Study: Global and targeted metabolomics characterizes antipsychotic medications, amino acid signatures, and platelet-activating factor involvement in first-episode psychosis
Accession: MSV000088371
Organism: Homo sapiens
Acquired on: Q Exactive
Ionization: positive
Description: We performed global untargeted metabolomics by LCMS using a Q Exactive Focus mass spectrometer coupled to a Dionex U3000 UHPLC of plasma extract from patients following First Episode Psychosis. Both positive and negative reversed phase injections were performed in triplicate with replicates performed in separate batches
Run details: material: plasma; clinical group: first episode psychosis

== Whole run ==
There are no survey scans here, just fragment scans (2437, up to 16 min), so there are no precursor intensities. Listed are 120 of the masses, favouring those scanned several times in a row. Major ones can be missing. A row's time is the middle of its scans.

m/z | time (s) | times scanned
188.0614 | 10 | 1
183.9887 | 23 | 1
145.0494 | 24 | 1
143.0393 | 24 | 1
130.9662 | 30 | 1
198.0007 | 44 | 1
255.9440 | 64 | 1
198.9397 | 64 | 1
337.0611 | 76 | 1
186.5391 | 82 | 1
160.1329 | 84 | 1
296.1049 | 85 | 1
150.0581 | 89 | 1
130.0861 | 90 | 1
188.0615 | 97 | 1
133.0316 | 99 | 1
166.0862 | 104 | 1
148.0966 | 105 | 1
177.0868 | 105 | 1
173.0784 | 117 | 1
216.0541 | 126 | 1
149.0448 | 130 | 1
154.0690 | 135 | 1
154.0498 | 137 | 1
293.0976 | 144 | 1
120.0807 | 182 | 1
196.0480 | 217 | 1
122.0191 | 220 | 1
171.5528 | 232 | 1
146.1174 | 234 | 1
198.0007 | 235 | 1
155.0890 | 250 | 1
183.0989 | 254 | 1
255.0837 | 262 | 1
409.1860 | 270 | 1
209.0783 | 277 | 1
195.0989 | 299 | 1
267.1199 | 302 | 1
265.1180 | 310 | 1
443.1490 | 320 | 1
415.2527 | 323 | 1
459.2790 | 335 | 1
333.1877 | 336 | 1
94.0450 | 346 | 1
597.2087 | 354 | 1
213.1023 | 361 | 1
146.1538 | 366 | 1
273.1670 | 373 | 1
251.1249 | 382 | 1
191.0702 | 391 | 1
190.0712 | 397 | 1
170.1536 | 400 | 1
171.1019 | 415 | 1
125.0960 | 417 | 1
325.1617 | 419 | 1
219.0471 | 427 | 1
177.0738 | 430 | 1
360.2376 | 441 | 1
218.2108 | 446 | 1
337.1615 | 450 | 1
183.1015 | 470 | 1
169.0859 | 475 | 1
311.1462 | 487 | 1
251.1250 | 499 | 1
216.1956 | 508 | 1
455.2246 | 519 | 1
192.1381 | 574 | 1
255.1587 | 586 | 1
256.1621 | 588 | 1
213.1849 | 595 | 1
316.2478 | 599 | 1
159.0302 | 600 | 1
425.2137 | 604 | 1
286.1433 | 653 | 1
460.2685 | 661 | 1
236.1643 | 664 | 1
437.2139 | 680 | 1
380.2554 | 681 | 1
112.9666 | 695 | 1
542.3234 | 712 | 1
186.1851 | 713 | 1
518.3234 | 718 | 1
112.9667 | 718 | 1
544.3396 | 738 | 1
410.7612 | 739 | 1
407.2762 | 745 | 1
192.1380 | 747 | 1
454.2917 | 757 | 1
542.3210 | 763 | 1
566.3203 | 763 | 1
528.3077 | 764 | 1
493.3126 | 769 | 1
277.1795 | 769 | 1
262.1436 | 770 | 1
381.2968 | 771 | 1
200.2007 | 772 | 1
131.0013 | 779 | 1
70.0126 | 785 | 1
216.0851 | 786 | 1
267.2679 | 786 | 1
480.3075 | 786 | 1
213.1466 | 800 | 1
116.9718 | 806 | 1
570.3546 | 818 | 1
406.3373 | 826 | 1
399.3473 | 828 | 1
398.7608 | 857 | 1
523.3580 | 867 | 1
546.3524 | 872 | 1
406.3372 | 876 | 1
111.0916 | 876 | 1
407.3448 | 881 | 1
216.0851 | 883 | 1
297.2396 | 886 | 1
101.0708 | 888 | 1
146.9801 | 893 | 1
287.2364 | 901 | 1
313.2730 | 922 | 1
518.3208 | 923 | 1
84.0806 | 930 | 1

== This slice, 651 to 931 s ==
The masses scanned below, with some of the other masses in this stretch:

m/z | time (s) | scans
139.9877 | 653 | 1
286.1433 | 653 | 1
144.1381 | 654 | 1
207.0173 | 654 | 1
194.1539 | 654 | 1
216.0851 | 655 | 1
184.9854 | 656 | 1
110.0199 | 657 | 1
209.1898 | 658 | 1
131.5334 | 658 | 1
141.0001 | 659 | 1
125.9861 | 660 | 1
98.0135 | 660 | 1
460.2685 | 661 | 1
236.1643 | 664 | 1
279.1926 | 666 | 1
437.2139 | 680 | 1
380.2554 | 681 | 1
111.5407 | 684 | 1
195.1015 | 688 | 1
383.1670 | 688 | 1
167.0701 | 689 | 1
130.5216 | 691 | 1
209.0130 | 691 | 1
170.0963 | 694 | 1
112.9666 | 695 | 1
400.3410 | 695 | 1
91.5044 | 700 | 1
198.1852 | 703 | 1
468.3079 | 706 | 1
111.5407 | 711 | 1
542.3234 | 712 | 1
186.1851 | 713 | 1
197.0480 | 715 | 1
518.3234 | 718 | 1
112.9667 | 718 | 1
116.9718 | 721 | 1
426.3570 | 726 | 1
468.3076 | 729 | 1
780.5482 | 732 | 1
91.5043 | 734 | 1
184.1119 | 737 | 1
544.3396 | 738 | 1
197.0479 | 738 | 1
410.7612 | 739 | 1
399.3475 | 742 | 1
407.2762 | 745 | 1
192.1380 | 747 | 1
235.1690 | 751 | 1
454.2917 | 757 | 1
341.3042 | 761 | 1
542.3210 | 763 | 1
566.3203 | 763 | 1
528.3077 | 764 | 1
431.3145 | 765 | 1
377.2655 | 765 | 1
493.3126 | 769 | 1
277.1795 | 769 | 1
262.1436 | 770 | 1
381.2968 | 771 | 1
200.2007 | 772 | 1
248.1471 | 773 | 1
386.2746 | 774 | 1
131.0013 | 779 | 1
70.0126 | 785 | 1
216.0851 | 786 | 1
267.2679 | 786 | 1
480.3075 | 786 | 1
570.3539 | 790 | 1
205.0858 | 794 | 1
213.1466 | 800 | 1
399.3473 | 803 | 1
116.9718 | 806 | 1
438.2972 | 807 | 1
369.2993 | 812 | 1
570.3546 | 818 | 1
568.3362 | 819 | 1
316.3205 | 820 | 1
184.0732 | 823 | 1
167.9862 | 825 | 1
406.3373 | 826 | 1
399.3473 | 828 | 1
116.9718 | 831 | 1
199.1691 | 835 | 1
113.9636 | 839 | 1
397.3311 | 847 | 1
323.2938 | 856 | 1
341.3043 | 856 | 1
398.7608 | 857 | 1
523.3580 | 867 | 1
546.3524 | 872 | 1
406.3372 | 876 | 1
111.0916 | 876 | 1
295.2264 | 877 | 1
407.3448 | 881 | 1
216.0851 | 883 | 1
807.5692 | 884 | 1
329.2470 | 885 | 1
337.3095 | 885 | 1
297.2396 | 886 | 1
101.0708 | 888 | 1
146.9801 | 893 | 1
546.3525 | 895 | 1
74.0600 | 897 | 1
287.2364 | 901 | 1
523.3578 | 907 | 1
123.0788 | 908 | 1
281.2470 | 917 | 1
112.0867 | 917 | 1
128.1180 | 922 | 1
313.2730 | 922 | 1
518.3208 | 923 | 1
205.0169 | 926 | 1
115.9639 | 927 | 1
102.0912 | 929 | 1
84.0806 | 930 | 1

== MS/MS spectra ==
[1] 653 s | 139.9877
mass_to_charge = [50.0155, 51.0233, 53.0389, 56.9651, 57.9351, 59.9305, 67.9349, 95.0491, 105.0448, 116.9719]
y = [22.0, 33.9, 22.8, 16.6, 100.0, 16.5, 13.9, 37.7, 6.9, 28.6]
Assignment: Formula: undetermined. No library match.

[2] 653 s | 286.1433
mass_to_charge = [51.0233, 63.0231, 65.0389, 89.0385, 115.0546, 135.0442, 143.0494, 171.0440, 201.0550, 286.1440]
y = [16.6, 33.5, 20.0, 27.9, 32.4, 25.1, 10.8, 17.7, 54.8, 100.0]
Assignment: Fragment formulas: 201.0550 C12H9O3+, 135.0442 C8H7O2+, 115.0546 C9H7+, 89.0385 C7H5+, 65.0389 C5H5+, 63.0231 C5H3+. The ion is C17H20NO3+. Estimated probability 1.00. Class: Benzodioxoles.

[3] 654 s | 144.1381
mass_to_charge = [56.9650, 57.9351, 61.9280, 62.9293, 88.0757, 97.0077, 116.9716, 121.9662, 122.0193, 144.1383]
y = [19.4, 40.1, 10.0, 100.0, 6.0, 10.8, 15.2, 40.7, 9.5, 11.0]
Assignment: The ion is C8H18NO+. This scan alone may not settle the call. Much of the strong signal is not assigned to this ion.

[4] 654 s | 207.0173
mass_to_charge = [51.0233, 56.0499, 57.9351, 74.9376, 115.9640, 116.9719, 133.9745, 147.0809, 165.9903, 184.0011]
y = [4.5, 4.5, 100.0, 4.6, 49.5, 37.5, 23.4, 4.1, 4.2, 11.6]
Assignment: Reads as inorganic or metal-containing ion. Estimated probability 0.80.

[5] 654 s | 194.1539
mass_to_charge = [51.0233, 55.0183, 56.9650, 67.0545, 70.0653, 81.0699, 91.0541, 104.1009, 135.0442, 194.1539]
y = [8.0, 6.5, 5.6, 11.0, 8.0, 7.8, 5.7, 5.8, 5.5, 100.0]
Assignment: Tentative composition C12H20NO+. Estimated probability 0.88.
Possible structures for C12H19NO [M+H]+ (probability):
N-(1-spiro[2.5]octan-8-yloxyprop-1-enyl)methanimine, C=NC(=CC)OC1CCCCC12CC2 0.22
1-isocyanatocycloundecene, O=C=NC1=CCCCCCCCCC1 0.03
1-(6-propan-2-yl-2-azaspiro[3.3]heptan-2-yl)prop-2-en-1-one, C=CC(=O)N1CC2(CC(C(C)C)C2)C1 0.03
something else 0.72

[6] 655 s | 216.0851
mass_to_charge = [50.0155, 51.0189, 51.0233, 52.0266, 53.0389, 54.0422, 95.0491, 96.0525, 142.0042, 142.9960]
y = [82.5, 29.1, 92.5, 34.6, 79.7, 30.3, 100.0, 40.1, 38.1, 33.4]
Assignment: Low-mass fragments fit 95.0491 C6H7O+, 53.0389 C4H5+, 51.0233 C4H3+. Formula: undetermined. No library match.

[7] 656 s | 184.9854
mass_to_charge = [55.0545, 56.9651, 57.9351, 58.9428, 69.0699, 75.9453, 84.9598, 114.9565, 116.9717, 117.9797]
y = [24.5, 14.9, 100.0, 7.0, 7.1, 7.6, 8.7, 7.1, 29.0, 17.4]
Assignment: Reads as inorganic or metal-containing ion. Estimated probability 0.80.

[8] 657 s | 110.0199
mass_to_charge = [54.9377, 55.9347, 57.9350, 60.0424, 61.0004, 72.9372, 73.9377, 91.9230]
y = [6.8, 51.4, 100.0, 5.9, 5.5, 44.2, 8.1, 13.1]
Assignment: Reads as inorganic or metal-containing ion. Estimated probability 0.80.

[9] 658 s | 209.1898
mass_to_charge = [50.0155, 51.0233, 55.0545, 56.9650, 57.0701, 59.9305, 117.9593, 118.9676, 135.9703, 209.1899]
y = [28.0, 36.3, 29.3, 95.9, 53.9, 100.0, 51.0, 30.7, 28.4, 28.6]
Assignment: Assigned ions: 57.0701 C4H9+, 55.0545 C4H7+, 51.0233 C4H3+. Likely formula C14H24O ([M+H]+, ion C14H25O+). Much of the strong signal is not assigned to this ion.

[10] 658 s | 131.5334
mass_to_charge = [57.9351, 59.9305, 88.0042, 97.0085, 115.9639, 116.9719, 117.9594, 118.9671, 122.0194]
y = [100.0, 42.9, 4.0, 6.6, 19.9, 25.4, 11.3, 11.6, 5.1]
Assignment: Reads as inorganic or metal-containing ion. Estimated probability 0.80.

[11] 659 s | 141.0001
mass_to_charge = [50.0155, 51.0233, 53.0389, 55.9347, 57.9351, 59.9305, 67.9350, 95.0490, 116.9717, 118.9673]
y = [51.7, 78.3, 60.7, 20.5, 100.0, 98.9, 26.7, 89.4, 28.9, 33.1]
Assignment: Fragments: 53.0389 C4H5+, 51.0233 C4H3+. The ion is C6H5O2S+. Much of the strong signal is not assigned to this ion.

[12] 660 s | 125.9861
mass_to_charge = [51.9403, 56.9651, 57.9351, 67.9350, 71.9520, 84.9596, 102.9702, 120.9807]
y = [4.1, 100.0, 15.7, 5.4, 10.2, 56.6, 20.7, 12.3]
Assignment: Reads as inorganic or metal-containing ion. Estimated probability 0.80.

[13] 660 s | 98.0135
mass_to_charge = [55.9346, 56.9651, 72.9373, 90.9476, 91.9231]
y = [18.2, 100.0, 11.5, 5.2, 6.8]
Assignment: Reads as inorganic or metal-containing ion. Estimated probability 0.80.

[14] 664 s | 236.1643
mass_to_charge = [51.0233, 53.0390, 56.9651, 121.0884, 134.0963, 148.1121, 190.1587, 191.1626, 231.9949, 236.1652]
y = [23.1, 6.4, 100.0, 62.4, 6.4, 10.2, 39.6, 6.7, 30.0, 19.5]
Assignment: Mass differences fit CH2O2 to 190.1587. Likely formula C14H21NO2 ([M+H]+, ion C14H22NO2+). Estimated probability 0.98. Class: Carboxylic acids and derivatives.
Possible structures for C14H21NO2 [M+H]+ (probability):
2-(2,6-dimethylanilino)-4-methylpentanoic acid, Cc1cccc(C)c1NC(CC(C)C)C(=O)O 0.24
2-(3,5-dimethylanilino)-4-methylpentanoic acid, Cc1cc(C)cc(NC(CC(C)C)C(=O)O)c1 0.04
something else 0.72

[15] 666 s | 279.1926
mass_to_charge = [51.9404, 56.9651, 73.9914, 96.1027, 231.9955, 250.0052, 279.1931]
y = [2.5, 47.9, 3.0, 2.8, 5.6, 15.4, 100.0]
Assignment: Tentative composition C15H28NaO3+. This ion alone may not settle the call.

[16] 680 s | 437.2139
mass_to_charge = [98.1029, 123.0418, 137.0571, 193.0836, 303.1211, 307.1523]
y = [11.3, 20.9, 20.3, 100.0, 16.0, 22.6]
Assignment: Fragments: 307.1523 C15H24NaO5+, 303.1211 C15H20NaO5+, 193.0836 C9H14NaO3+, 137.0571 C6H10NaO2+, 123.0418 C5H8NaO2+. Likely formula C21H34O8 ([M+Na]+, ion C21H34NaO8+). Estimated probability 0.84.

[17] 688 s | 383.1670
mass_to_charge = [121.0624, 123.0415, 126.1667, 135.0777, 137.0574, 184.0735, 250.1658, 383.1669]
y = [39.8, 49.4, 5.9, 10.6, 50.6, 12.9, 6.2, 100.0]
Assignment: Ranked ion formulas (unconfirmed): C17H28NaO8+ 0.44. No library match.

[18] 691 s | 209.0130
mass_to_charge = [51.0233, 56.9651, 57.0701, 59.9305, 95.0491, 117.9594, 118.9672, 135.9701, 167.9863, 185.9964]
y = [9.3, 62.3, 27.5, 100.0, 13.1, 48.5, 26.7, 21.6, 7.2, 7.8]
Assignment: Reads as inorganic or metal-containing ion. Estimated probability 0.80.

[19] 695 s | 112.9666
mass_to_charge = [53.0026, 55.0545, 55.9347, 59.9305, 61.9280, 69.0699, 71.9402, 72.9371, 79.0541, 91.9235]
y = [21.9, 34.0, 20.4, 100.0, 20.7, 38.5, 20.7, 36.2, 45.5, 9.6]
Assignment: Formula: undetermined. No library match.

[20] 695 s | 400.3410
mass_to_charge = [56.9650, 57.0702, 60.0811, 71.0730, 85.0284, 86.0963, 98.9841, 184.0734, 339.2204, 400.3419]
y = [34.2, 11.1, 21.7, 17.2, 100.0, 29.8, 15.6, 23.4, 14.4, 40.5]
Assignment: The ion is C23H46NO4+. Estimated probability 0.97. Class: Fatty Acyls.

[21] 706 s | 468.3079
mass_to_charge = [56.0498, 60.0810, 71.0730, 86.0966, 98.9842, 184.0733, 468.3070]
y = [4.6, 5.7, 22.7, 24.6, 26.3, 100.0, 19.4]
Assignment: Marker ions: 184.0733 phosphocholine head group, 60.0810 protonated trimethylamine. [M]+ of C22H47NO7P. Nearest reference: LPC 14:0; the fit is partial. (lysophosphatidylcholine)

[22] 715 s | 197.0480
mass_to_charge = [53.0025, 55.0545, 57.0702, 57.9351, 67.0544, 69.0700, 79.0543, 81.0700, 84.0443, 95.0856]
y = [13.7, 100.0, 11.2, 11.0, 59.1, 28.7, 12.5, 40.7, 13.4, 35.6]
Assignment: Low-mass fragments fit 84.0443 C4H6NO+, 81.0700 C6H9+, 69.0700 C5H9+, 67.0544 C5H7+, 55.0545 C4H7+. Ranked ion formulas (unconfirmed): C9H10ClN2O+ 0.25. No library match.

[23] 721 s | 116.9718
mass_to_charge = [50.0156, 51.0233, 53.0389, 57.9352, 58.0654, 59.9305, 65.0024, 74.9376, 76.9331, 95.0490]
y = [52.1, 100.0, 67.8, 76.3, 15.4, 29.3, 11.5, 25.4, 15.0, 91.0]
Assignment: Formula: undetermined. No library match.

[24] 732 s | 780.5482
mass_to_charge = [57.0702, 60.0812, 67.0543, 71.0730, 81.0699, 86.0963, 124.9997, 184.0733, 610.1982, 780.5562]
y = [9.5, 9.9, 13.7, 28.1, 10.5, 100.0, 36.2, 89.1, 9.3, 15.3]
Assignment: The ion is C44H79NO8P+. Estimated probability 1.00. Class: Glycerophospholipids.

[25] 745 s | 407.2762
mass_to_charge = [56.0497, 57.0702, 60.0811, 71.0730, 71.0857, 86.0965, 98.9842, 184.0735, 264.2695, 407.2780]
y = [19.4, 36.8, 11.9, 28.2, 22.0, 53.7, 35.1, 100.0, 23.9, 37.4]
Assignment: Low-mass fragments fit 86.0965 C5H12N+, 71.0857 C5H11+, 60.0811 C3H10N+, 57.0702 C4H9+, 56.0497 C3H6N+. Formula: undetermined. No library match.

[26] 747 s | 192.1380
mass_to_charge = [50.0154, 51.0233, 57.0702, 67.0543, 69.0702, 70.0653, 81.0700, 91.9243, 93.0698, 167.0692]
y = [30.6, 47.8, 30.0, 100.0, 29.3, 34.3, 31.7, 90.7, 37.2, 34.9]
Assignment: The ion is C12H18NO+. Estimated probability 0.99.

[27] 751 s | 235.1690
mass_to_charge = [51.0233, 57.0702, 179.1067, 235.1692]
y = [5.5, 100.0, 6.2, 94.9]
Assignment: Fragment formulas: 179.1067 C11H15O2+, 57.0702 C4H9+. The ion is C15H23O2+. Estimated probability 1.00.

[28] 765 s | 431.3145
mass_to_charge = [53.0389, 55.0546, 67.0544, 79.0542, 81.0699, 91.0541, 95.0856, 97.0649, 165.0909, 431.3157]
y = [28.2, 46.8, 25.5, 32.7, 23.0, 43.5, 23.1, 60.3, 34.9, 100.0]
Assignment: The ion is C27H43O4+. Estimated probability 1.00. Class: Steroids and steroid derivatives.

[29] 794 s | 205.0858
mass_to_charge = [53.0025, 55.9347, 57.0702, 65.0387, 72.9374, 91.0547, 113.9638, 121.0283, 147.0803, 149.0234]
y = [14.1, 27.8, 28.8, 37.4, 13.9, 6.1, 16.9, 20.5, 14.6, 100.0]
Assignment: Assigned ions: 149.0234 C8H5O3+, 121.0283 C7H5O2+, 65.0387 C5H5+, 57.0702 C4H9+. The ion is C12H13O3+. Estimated probability 1.00. Class: Benzene and substituted derivatives.

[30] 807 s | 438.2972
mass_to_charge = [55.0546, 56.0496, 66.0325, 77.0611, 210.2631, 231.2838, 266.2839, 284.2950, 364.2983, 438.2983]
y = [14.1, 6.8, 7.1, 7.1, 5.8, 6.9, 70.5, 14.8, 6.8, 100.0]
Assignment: Assigned product ions: 284.2950 C18H38NO+, 266.2839 C18H36N+, 56.0496 C3H6N+, 55.0546 C4H7+. Likely formula C21H44NO6P ([M+H]+, ion C21H45NO6P+). Estimated probability 0.89. Class: Glycerophospholipids.

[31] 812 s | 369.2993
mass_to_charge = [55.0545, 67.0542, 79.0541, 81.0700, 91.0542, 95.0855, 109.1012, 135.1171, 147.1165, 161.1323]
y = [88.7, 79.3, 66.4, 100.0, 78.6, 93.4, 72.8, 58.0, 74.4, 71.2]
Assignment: The ion is C22H41O4+. Estimated probability 0.95.

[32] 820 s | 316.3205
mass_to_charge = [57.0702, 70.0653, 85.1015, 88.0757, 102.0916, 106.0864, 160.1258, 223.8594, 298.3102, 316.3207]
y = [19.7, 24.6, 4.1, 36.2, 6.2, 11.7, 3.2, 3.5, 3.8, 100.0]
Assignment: Assigned product ions: 106.0864 C4H12NO2+, 88.0757 C4H10NO+, 70.0653 C4H8N+, 57.0702 C4H9+. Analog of 2,2'-(Tetradecylimino)diethanol (CCCCCCCCCCCCCCN(CCO)CCO); mass difference +14.0157, +CH2. So [M+H]+ of C19H41NO2. Probably one more CH2 (methylated form or homolog); the site is not known.

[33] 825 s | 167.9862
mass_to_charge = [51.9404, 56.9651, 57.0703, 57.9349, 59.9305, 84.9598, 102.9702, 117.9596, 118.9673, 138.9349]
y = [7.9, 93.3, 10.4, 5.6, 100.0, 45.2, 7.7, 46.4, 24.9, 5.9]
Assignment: Reads as inorganic or metal-containing ion. Estimated probability 0.80.

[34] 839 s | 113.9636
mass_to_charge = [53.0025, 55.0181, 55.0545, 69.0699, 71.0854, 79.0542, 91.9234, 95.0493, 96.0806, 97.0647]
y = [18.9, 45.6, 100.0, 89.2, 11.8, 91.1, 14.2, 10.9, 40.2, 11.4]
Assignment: Formula: undetermined. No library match.

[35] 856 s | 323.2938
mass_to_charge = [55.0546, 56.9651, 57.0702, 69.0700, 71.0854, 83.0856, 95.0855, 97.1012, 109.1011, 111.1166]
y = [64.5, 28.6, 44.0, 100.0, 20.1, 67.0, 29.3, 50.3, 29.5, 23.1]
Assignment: Assigned ions: 97.1012 C7H13+, 83.0856 C6H11+, 69.0700 C5H9+, 55.0546 C4H7+. The ion is C21H39O2+. Estimated probability 0.98. Class: Fatty Acyls.

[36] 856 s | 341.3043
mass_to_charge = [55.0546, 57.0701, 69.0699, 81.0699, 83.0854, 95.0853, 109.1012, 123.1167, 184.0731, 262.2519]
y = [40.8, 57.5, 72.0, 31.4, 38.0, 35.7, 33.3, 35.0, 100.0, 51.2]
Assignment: Low-mass fragments fit 95.0853 C7H11+, 83.0854 C6H11+, 69.0699 C5H9+, 57.0701 C4H9+, 55.0546 C4H7+. Formula: undetermined. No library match.

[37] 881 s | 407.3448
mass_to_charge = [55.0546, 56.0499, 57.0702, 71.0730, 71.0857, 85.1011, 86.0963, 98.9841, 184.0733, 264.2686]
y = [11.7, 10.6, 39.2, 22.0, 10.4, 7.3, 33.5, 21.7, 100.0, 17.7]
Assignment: Low-mass fragments fit 86.0963 C5H12N+, 71.0857 C5H11+, 57.0702 C4H9+, 56.0499 C3H6N+, 55.0546 C4H7+. Formula: undetermined. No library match.

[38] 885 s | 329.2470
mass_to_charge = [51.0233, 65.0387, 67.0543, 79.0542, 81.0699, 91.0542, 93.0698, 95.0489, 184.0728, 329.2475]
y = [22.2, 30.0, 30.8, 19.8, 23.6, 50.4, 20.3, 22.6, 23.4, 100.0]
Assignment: Precursor ion composition C22H33O2+; no structure assigned.

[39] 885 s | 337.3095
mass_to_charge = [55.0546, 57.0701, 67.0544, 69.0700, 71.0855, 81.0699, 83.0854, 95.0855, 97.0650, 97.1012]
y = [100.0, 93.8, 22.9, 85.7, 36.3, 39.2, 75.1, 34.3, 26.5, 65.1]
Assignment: Fragments: 57.0701 C4H9+, 55.0546 C4H7+. The ion is C22H41O2+. Estimated probability 0.97.

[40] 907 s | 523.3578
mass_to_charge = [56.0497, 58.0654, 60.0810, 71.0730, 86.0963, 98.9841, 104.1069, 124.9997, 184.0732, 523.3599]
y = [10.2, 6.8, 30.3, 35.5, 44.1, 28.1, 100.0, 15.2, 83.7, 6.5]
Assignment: The ion is C26H53NO7P+. Estimated probability 0.97. Class: Glycerophospholipids. What was isolated is the M+1 isotope of that ion.

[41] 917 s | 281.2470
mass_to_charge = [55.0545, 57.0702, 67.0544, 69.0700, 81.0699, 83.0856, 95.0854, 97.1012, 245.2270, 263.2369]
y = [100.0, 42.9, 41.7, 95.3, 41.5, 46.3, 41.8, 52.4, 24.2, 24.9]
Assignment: Mass differences fit H2O to 263.2369, 2 H2O to 245.2270. The ion is C18H33O2+. Estimated probability 1.00. Class: Fatty Acyls.

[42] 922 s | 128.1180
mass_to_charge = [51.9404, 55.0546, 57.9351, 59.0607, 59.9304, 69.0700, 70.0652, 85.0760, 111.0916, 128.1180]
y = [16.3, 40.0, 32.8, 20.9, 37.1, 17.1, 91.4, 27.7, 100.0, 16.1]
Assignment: Likely formula C6H13N3 ([M+H]+, ion C6H14N3+). Estimated probability 0.84.
Possible structures for C6H13N3 [M+H]+ (probability):
2-(2-methyl-4,5-dihydroimidazol-1-yl)ethanamine, CC1=NCCN1CCN 0.22
(2-methyl-1,4,5,6-tetrahydropyrimidin-6-yl)methanamine, CC1=NCCC(CN)N1 0.06
2,6-dimethyl-1,4,5,6-tetrahydropyrimidin-4-amine, CC1=NC(N)CC(C)N1 0.04
something else 0.68

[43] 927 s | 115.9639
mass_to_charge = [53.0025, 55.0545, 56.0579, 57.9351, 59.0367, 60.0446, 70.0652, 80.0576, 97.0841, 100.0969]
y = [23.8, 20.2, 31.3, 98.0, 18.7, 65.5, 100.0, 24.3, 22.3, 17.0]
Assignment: Formula: undetermined. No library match.

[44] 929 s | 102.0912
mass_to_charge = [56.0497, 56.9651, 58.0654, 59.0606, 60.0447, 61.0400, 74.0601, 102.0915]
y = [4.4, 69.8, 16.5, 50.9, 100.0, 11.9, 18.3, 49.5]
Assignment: The ion is C5H12NO+. Estimated probability 0.99.

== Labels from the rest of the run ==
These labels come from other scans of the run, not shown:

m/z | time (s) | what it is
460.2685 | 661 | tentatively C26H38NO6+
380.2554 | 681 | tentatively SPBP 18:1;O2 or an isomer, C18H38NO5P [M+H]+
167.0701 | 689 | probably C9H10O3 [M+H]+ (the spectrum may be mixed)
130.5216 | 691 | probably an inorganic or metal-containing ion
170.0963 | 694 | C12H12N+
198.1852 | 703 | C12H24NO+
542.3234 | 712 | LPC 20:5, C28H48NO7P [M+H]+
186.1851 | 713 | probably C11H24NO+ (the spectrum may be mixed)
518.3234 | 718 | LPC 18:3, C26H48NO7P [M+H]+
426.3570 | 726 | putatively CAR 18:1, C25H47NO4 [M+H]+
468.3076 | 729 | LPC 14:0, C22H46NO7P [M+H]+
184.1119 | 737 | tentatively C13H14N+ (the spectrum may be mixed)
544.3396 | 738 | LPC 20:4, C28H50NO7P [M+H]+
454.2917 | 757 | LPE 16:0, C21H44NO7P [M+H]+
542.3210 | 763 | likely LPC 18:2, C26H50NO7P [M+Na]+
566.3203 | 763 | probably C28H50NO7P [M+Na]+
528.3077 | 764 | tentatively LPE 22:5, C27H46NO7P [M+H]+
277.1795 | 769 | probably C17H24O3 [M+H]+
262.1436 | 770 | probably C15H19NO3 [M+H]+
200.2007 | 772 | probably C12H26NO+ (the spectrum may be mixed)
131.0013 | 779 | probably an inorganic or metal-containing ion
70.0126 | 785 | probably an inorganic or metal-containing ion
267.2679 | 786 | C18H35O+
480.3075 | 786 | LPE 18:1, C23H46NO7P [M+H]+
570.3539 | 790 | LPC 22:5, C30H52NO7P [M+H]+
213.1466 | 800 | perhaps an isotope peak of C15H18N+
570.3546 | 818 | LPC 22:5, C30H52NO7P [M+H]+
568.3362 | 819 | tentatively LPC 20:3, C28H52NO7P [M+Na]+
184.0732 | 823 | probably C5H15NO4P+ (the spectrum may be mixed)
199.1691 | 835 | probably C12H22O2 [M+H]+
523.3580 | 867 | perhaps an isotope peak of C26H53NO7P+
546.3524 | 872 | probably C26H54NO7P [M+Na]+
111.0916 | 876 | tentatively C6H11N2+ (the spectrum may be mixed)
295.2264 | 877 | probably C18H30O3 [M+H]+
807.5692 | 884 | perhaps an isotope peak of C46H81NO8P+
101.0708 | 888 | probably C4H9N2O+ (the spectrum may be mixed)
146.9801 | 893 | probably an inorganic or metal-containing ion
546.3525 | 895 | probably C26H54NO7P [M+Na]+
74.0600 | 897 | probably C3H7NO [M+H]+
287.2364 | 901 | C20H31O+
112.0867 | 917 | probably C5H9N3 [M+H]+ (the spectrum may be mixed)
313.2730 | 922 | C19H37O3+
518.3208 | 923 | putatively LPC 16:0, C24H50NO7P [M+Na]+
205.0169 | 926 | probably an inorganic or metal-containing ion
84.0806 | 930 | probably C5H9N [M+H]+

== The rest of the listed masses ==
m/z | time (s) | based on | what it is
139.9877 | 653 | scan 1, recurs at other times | not assigned (perhaps background, or a peak's tail)
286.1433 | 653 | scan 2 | C17H20NO3+
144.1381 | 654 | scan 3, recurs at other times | probably C8H18NO+ (the spectrum may be mixed) (perhaps background, or a peak's tail)
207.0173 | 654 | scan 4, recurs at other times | probably an inorganic or metal-containing ion (perhaps background, or a peak's tail)
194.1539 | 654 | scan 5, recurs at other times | tentatively C12H20NO+ (perhaps background, or a peak's tail)
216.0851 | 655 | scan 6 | not assigned
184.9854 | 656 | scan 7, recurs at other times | probably an inorganic or metal-containing ion (perhaps background, or a peak's tail)
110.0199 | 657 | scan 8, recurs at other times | probably an inorganic or metal-containing ion (perhaps background, or a peak's tail)
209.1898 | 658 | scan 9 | probably C14H24O [M+H]+ (the spectrum may be mixed)
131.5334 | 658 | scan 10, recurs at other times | probably an inorganic or metal-containing ion (perhaps background, or a peak's tail)
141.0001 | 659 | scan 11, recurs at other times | probably C6H5O2S+ (the spectrum may be mixed) (perhaps background, or a peak's tail)
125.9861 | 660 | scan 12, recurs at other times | probably an inorganic or metal-containing ion (perhaps background, or a peak's tail)
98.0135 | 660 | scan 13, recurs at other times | probably an inorganic or metal-containing ion (perhaps background, or a peak's tail)
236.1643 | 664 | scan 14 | probably C14H21NO2 [M+H]+
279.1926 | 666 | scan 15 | tentatively C15H28NaO3+
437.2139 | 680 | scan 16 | probably C21H34O8 [M+Na]+
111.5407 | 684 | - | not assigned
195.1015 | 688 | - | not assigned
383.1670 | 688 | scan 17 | not assigned
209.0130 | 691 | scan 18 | probably an inorganic or metal-containing ion
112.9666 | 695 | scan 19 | not assigned
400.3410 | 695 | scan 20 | C23H46NO4+
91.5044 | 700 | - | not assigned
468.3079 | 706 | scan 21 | tentatively LPC 14:0 or an isomer, C22H47NO7P [M]+
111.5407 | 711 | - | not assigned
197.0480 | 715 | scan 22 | not assigned
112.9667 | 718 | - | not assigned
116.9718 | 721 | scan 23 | not assigned
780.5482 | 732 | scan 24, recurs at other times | C44H79NO8P+ (perhaps background, or a peak's tail)
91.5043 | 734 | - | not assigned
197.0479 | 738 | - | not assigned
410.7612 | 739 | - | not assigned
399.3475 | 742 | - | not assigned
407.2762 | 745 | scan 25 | not assigned
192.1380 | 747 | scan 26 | C12H18NO+
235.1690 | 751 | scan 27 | C15H23O2+
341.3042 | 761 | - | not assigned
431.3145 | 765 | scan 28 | C27H43O4+
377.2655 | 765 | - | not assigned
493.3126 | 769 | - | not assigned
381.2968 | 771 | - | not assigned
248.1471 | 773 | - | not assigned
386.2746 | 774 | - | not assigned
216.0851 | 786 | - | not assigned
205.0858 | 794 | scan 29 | C12H13O3+
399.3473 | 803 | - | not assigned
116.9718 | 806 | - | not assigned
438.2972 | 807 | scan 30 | probably C21H44NO6P [M+H]+
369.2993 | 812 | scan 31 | C22H41O4+
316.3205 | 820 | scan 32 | probably C19H41NO2 [M+H]+
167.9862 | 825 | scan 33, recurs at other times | probably an inorganic or metal-containing ion (perhaps background, or a peak's tail)
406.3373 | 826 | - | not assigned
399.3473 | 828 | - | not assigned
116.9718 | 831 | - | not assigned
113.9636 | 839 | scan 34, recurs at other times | not assigned (perhaps background, or a peak's tail)
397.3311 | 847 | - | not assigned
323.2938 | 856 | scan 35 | C21H39O2+
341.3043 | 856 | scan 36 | not assigned
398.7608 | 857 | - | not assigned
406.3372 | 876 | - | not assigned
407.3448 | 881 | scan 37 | not assigned
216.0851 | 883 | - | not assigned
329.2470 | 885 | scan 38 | C22H33O2+
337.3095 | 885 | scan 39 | C22H41O2+
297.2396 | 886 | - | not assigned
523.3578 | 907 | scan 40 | perhaps an isotope peak of C26H53NO7P+
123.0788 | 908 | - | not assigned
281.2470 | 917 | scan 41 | C18H33O2+
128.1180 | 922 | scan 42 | probably C6H13N3 [M+H]+
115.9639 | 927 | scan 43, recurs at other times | not assigned (perhaps background, or a peak's tail)
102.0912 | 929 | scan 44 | C5H12NO+